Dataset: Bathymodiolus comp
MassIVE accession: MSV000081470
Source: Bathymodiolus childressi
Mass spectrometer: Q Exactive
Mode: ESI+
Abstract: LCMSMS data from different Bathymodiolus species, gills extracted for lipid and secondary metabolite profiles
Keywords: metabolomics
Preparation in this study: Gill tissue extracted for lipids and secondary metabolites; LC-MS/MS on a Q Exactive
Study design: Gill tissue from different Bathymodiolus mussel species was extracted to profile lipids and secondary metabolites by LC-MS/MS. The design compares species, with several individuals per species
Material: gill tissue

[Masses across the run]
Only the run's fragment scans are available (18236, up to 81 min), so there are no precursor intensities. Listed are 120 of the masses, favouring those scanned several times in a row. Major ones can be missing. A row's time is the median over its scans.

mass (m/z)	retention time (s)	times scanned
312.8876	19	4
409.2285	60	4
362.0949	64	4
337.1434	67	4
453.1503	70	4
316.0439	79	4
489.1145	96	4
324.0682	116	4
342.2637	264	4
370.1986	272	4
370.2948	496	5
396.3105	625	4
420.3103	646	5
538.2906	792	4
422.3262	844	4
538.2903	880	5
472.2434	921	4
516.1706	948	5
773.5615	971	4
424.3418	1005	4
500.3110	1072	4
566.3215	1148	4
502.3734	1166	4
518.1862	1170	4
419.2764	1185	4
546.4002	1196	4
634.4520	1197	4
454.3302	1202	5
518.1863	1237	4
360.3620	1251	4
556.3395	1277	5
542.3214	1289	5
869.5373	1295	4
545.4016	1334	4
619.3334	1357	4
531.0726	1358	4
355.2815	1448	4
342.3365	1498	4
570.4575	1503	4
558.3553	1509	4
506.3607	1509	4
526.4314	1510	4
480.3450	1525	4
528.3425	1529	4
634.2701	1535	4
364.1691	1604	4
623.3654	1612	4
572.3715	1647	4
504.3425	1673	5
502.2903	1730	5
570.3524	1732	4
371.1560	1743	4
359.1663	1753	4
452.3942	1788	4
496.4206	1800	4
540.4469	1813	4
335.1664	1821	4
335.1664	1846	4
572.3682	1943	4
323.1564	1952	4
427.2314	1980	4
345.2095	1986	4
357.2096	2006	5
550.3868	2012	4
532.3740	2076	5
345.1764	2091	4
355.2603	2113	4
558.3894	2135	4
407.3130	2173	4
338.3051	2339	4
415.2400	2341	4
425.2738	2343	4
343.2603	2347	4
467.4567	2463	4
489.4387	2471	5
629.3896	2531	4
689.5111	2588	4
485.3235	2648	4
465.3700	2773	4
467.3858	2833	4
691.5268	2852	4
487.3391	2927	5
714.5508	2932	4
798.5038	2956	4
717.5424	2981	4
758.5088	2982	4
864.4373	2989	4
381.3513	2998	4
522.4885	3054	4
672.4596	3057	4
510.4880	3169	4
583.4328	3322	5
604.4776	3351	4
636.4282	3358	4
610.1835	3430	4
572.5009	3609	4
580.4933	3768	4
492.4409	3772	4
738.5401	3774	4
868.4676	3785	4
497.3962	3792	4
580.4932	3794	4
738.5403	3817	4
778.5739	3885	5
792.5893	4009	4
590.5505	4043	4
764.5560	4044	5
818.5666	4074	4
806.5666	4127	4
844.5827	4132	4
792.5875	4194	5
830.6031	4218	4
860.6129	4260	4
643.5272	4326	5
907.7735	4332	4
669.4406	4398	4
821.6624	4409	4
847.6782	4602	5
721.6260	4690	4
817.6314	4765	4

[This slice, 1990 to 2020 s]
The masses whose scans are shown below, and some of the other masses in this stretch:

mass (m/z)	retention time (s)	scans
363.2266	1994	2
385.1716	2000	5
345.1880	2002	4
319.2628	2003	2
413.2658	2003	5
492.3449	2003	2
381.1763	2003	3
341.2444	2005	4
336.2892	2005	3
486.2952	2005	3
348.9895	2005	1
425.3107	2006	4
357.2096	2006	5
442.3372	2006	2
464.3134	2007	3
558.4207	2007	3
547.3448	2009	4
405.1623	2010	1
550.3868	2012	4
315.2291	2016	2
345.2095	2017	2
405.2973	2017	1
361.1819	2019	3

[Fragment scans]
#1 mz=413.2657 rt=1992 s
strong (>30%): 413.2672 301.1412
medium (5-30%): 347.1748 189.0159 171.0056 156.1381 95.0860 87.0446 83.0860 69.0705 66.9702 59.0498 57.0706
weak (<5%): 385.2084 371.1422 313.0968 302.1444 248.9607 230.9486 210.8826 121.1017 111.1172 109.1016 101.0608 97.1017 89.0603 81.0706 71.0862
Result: [M+Na]+ of C24H38O4; a weak lead is Diisooctyl phthalate, CC(C)CCCCCOC(=O)c1ccccc1C(=O)OCCCCCC(C)C or something close to it. (p = 0.56). Likely class: Benzene and substituted derivatives.
Peaks:
  57.0706 C4H9+
  59.0498 C3H7O+
  69.0705 C5H9+
  71.0862 C5H11+
  81.0706 C6H9+
  83.0860 C6H11+
  87.0446 C4H7O2+
  95.0860 C7H11+
  97.1017 C7H13+
  101.0608 C5H9O2+
  109.1016 C8H13+
  111.1172 C8H15+
  121.1017 C9H13+
  189.0159 C8H6NaO4+
  301.1412 C16H22NaO4+ (C8H16 lost)
  413.2672 precursor

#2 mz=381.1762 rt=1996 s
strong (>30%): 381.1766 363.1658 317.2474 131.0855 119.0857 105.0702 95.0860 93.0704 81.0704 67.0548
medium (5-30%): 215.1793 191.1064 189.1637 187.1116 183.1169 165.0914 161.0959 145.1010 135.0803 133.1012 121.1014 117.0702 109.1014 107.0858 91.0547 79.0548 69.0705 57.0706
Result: Precursor loses H2O to 363.1658, C12H20O10 to 57.0706. Formula candidates: C16H29O10+, score 0.81. The first would be C16H28O10 as [M+H]+. If C16H29O10+: fragments: 363.1658 C16H27O9+, 191.1064 C12H15O2+, 189.1637 C14H21+, 187.1116 C13H15O+, 183.1169 C14H15+, 165.0914 C10H13O2+, 161.0959 C11H13O+, 145.1010 C11H13+, 135.0803 C9H11O+, 133.1012 C10H13+, 131.0855 C10H11+, 121.1014 C9H13+, 119.0857 C9H11+, 117.0702 C9H9+, 109.1014 C8H13+, 107.0858 C8H11+, 105.0702 C8H9+, 95.0860 C7H11+, 93.0704 C7H9+, 91.0547 C7H7+, 81.0704 C6H9+, 79.0548 C6H7+, 69.0705 C5H9+, 67.0548 C5H7+, 57.0706 C4H9+.

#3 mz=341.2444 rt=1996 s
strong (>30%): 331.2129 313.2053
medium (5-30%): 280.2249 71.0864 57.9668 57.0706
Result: Ion formula C21H34NaO2+; adduct and structure open. Another ion of the same compound would help confirm this.

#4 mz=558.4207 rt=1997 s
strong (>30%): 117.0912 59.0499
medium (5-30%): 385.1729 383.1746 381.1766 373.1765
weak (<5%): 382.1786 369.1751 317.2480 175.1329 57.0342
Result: Ion formula C27H60NO10+; adduct and structure open. Another ion of the same compound would help confirm this. (p = 0.94).
Peaks:
  57.0342 C3H5O+
  59.0499 C3H7O+
  117.0912 C6H13O2+
  175.1329 C9H19O3+

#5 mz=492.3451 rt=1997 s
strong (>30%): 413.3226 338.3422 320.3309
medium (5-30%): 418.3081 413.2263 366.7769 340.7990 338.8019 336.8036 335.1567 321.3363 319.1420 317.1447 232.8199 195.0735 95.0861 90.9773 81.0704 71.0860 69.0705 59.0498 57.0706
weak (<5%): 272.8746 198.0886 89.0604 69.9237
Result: Ion formula C25H51NO6P+; adduct and structure open.

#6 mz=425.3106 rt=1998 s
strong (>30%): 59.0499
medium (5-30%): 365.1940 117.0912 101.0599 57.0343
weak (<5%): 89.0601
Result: [M+H]+ of C21H44O8, probably PPG (7), CC(O)COC(C)COC(C)COC(C)COC(C)COC(C)COC(C)CO. (p = 0.71). Likely class: Organooxygen compounds.
Peaks:
  57.0343 C3H5O+
  59.0499 C3H7O+
  89.0601 C4H9O2+ from *COC(C)CO
  101.0599 C5H9O2+
  117.0912 C6H13O2+
Ranked candidates for C21H44O8 [M+H]+:
  0.71 PPG (7), CC(O)COC(C)COC(C)COC(C)COC(C)COC(C)COC(C)CO
  0.29 other

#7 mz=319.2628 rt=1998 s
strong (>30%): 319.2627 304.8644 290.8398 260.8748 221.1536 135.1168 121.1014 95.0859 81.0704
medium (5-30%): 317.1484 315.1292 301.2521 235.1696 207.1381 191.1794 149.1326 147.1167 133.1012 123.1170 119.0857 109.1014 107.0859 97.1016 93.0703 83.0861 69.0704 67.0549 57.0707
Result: Tentatively the lipid FA 21:4 (C21H34O2, [M+H]+). (p = 0.51).
Peaks:
  57.0707 C4H9+
  67.0549 C5H7+
  69.0704 C5H9+
  81.0704 C6H9+
  83.0861 C6H11+
  93.0703 C7H9+
  95.0859 C7H11+
  97.1016 C7H13+
  107.0859 C8H11+
  109.1014 C8H13+
  119.0857 C9H11+
  121.1014 C9H13+ (C12H22O2 lost)
  123.1170 C9H15+ (C12H20O2 lost)
  133.1012 C10H13+ (C11H22O2 lost)
  135.1168 C10H15+ (C11H20O2 lost)
  147.1167 C11H15+ (C10H20O2 lost)
  149.1326 C11H17+ (C10H18O2 lost)
  191.1794 C14H23+ (C7H12O2 lost)
  207.1381 C13H19O2+ (C8H16 lost)
  221.1536 C14H21O2+ (C7H14 lost)
  235.1696 C15H23O2+ (C6H12 lost)
  319.2627 precursor

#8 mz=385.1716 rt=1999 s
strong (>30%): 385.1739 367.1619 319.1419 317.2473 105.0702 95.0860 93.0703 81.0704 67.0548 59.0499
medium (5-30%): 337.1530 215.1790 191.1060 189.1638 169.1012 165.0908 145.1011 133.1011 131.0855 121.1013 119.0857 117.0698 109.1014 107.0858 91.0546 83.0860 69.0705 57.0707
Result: Precursor loses H2O to 367.1619. Formula candidates: C16H25N4O7+, score 0.58. The first would be C16H24N4O7 as [M+H]+. If C16H25N4O7+: peaks explained: 367.1619 C16H23N4O6+, 319.1419 C15H19N4O4+, 189.1638 C14H21+, 169.1012 C13H13+, 165.0908 C10H13O2+, 145.1011 C11H13+, 133.1011 C10H13+, 131.0855 C10H11+, 121.1013 C9H13+, 119.0857 C9H11+, 117.0698 C9H9+, 109.1014 C8H13+, 107.0858 C8H11+, 105.0702 C8H9+, 95.0860 C7H11+, 93.0703 C7H9+, 91.0546 C7H7+, 83.0860 C6H11+, 81.0704 C6H9+, 69.0705 C5H9+, 67.0548 C5H7+, 59.0499 C3H7O+, 57.0707 C4H9+.

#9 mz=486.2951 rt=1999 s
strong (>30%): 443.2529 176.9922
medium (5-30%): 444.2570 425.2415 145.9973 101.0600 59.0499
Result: Ion formula C23H46NNaO6P+; adduct and structure open.

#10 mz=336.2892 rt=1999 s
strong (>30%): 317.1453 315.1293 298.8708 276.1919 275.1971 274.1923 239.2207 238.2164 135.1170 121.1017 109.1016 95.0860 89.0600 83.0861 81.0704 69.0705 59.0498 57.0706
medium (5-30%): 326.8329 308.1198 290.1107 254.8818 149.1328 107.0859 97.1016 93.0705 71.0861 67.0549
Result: Tentative composition C21H38NO2+. (p = 0.58).
Peaks:
  57.0706 C4H9+
  59.0498 C3H7O+
  67.0549 C5H7+
  69.0705 C5H9+
  71.0861 C5H11+
  81.0704 C6H9+
  83.0861 C6H11+
  93.0705 C7H9+
  95.0860 C7H11+
  97.1016 C7H13+
  107.0859 C8H11+
  109.1016 C8H13+
  121.1017 C9H13+
  135.1170 C10H15+
  149.1328 C11H17+ (C10H21NO2 lost)
  238.2164 C15H28NO+ (C6H10O lost)

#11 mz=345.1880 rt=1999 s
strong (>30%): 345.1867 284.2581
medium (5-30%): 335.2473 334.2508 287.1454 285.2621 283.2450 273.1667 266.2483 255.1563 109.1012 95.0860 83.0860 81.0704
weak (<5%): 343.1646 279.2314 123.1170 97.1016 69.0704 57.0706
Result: By mass alone: 109.1012 C8H13+, 95.0860 C7H11+, 83.0860 C6H11+, 81.0704 C6H9+.

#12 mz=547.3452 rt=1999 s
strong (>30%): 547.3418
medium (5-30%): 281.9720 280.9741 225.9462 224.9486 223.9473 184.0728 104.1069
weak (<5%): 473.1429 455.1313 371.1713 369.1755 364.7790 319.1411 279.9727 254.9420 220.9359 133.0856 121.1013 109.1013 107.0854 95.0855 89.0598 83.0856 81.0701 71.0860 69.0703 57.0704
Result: By mass alone: 121.1013 C9H13+, 109.1013 C8H13+, 107.0854 C8H11+, 104.1069 C5H14NO+, 95.0855 C7H11+, 89.0598 C4H9O2+, 83.0856 C6H11+, 81.0701 C6H9+, 71.0860 C5H11+, 69.0703 C5H9+, 57.0704 C4H9+. Commonly read as 104.1069 (choline), 89.0598 (polyethylene glycol unit), though other structures fit.

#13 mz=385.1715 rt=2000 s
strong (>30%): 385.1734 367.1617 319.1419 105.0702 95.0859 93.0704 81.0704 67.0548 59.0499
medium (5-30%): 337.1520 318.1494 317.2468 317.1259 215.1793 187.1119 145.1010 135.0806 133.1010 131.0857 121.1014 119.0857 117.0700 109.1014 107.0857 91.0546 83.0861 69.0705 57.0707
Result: Precursor loses H2O to 367.1617. Formula candidates: C16H25N4O7+, score 0.56. The first would be C16H24N4O7 as [M+H]+. If C16H25N4O7+: assigned ions: 367.1617 C16H23N4O6+, 337.1520 C15H21N4O5+, 319.1419 C15H19N4O4+, 317.1259 C15H17N4O4+, 187.1119 C13H15O+, 145.1010 C11H13+, 135.0806 C9H11O+, 133.1010 C10H13+, 131.0857 C10H11+, 121.1014 C9H13+, 119.0857 C9H11+, 117.0700 C9H9+, 109.1014 C8H13+, 107.0857 C8H11+, 105.0702 C8H9+, 95.0859 C7H11+, 93.0704 C7H9+, 91.0546 C7H7+, 83.0861 C6H11+, 81.0704 C6H9+, 69.0705 C5H9+, 67.0548 C5H7+, 59.0499 C3H7O+, 57.0707 C4H9+.

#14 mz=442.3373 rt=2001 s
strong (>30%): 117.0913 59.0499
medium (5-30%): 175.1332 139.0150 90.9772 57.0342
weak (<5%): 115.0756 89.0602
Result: PPG (7), CC(O)COC(C)COC(C)COC(C)COC(C)COC(C)COC(C)CO or a close isomer (C21H44O8, [M+NH4]+). (p = 0.93). Likely class: Organooxygen compounds.
Peaks:
  57.0342 C3H5O+
  59.0499 C3H7O+
  89.0602 C4H9O2+
  115.0756 C6H11O2+
  117.0913 C6H13O2+
  175.1332 C9H19O3+
Ranked candidates for C21H44O8 [M+NH4]+:
  0.34 PPG (7), CC(O)COC(C)COC(C)COC(C)COC(C)COC(C)COC(C)CO
  0.06 CC(O)COCC(C)OCC(C)OCC(C)OCC(C)OCC(C)OCC(C)O
  0.60 other

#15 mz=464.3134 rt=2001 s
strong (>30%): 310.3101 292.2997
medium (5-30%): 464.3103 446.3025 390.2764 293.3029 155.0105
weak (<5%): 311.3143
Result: Ion formula C23H47NO6P+; adduct and structure open.

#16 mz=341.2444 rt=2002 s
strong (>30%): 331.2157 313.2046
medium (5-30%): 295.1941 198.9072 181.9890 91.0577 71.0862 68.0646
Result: Ion formula C21H34NaO2+; adduct and structure open. Another ion of the same compound would help confirm this.

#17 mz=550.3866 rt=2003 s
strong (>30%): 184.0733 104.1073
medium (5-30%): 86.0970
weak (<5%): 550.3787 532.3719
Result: LPC 20:1, C28H56NO7P, [M+H]+; lysophosphatidylcholine by its class-specific fragments. Double-bond position and branching are not determined.
Peaks:
  86.0970 C5H12N+
  104.1073 C5H14NO+
  184.0733 C5H15NO4P+

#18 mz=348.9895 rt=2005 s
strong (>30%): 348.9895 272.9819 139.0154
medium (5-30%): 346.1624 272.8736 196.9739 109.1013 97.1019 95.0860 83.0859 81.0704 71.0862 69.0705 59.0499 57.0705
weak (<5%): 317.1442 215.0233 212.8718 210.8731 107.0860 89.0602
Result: Likely Tris(1-chloro-2-propyl)phosphate, CC(CCl)OP(=O)(OC(C)CCl)OC(C)CCl or a close isomer (C9H18Cl3O4P, [M+Na]+). (p = 0.76). Likely class: Organic phosphoric acids and derivatives.
Peaks:
  57.0705 C4H9+
  59.0499 C3H7O+
  69.0705 C5H9+
  71.0862 C5H11+
  81.0704 C6H9+
  83.0859 C6H11+
  95.0860 C7H11+
  97.1019 C7H13+
  107.0860 C8H11+
  109.1013 C8H13+
  272.9819 C6H13Cl2NaO4P+ (C3H5Cl lost)
  348.9895 precursor
Ranked candidates for C9H18Cl3O4P [M+Na]+:
  0.29 Tris(1-chloro-2-propyl)phosphate, CC(CCl)OP(=O)(OC(C)CCl)OC(C)CCl
  0.05 Tris(3-chloropropyl) phosphate, O=P(OCCCCl)(OCCCCl)OCCCCl
  0.04 bis(1-chloropropan-2-yl) 2-chloropropyl phosphate, CC(Cl)COP(=O)(OC(C)CCl)OC(C)CCl
  0.03 Tris(2-chloropropyl) phosphate, CC(Cl)COP(=O)(OCC(C)Cl)OCC(C)Cl
  0.59 other

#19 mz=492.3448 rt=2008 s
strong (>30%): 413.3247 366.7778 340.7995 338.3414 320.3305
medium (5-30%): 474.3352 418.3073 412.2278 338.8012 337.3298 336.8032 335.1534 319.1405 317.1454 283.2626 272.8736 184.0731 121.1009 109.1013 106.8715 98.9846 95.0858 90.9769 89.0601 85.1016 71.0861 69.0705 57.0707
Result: Ion formula C25H51NO6P+; adduct and structure open.

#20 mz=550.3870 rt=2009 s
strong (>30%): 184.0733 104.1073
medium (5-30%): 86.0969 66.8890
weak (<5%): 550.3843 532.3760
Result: lysophosphatidylcholine; LPC 20:1; C28H56NO7P; [M+H]+.
Peaks:
  86.0969 C5H12N+
  104.1073 C5H14NO+
  184.0733 C5H15NO4P+
  532.3760 C28H55NO6P+ (H2O lost)
  550.3843 precursor

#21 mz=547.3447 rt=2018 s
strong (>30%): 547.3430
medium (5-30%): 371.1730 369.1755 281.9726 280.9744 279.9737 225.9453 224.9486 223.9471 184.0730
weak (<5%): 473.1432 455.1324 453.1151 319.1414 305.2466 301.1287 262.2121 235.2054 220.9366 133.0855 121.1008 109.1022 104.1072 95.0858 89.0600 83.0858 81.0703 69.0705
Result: By mass alone: 104.1072 C5H14NO+, 95.0858 C7H11+, 89.0600 C4H9O2+, 83.0858 C6H11+, 81.0703 C6H9+, 69.0705 C5H9+.

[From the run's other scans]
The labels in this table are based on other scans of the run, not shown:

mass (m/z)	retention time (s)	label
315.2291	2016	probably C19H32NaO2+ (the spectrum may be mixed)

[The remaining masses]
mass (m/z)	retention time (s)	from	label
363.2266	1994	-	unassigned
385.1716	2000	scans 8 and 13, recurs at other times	unassigned (perhaps background, or a peak's tail)
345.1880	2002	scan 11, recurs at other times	unassigned (perhaps background, or a peak's tail)
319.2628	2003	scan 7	tentatively FA 21:4, C21H34O2 [M+H]+
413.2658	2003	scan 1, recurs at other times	tentatively Diisooctyl phthalate or an isomer, C24H38O4 [M+Na]+, usually a lab contaminant (perhaps background, or a peak's tail)
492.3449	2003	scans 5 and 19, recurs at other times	probably C25H51NO6P+ (perhaps background, or a peak's tail)
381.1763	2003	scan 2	unassigned
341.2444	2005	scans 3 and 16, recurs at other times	probably C21H34NaO2+ (perhaps background, or a peak's tail)
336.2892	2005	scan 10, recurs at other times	tentatively C21H38NO2+ (perhaps background, or a peak's tail)
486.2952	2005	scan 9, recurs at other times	probably C23H46NNaO6P+ (perhaps background, or a peak's tail)
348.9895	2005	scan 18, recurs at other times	likely Tris(1-chloro-2-propyl)phosphate or an isomer, C9H18Cl3O4P [M+Na]+, usually a lab contaminant (perhaps background, or a peak's tail)
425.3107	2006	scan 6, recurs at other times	likely PPG (7), C21H44O8 [M+H]+, usually a lab contaminant (perhaps background, or a peak's tail)
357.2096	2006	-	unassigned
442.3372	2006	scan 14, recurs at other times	PPG (7) or an isomer, C21H44O8 [M+NH4]+, usually a lab contaminant (perhaps background, or a peak's tail)
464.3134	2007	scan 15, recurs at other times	probably C23H47NO6P+ (perhaps background, or a peak's tail)
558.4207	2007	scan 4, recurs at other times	probably C27H60NO10+ (perhaps background, or a peak's tail)
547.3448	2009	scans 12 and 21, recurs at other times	unassigned (perhaps background, or a peak's tail)
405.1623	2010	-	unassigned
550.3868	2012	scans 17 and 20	LPC 20:1, C28H56NO7P [M+H]+
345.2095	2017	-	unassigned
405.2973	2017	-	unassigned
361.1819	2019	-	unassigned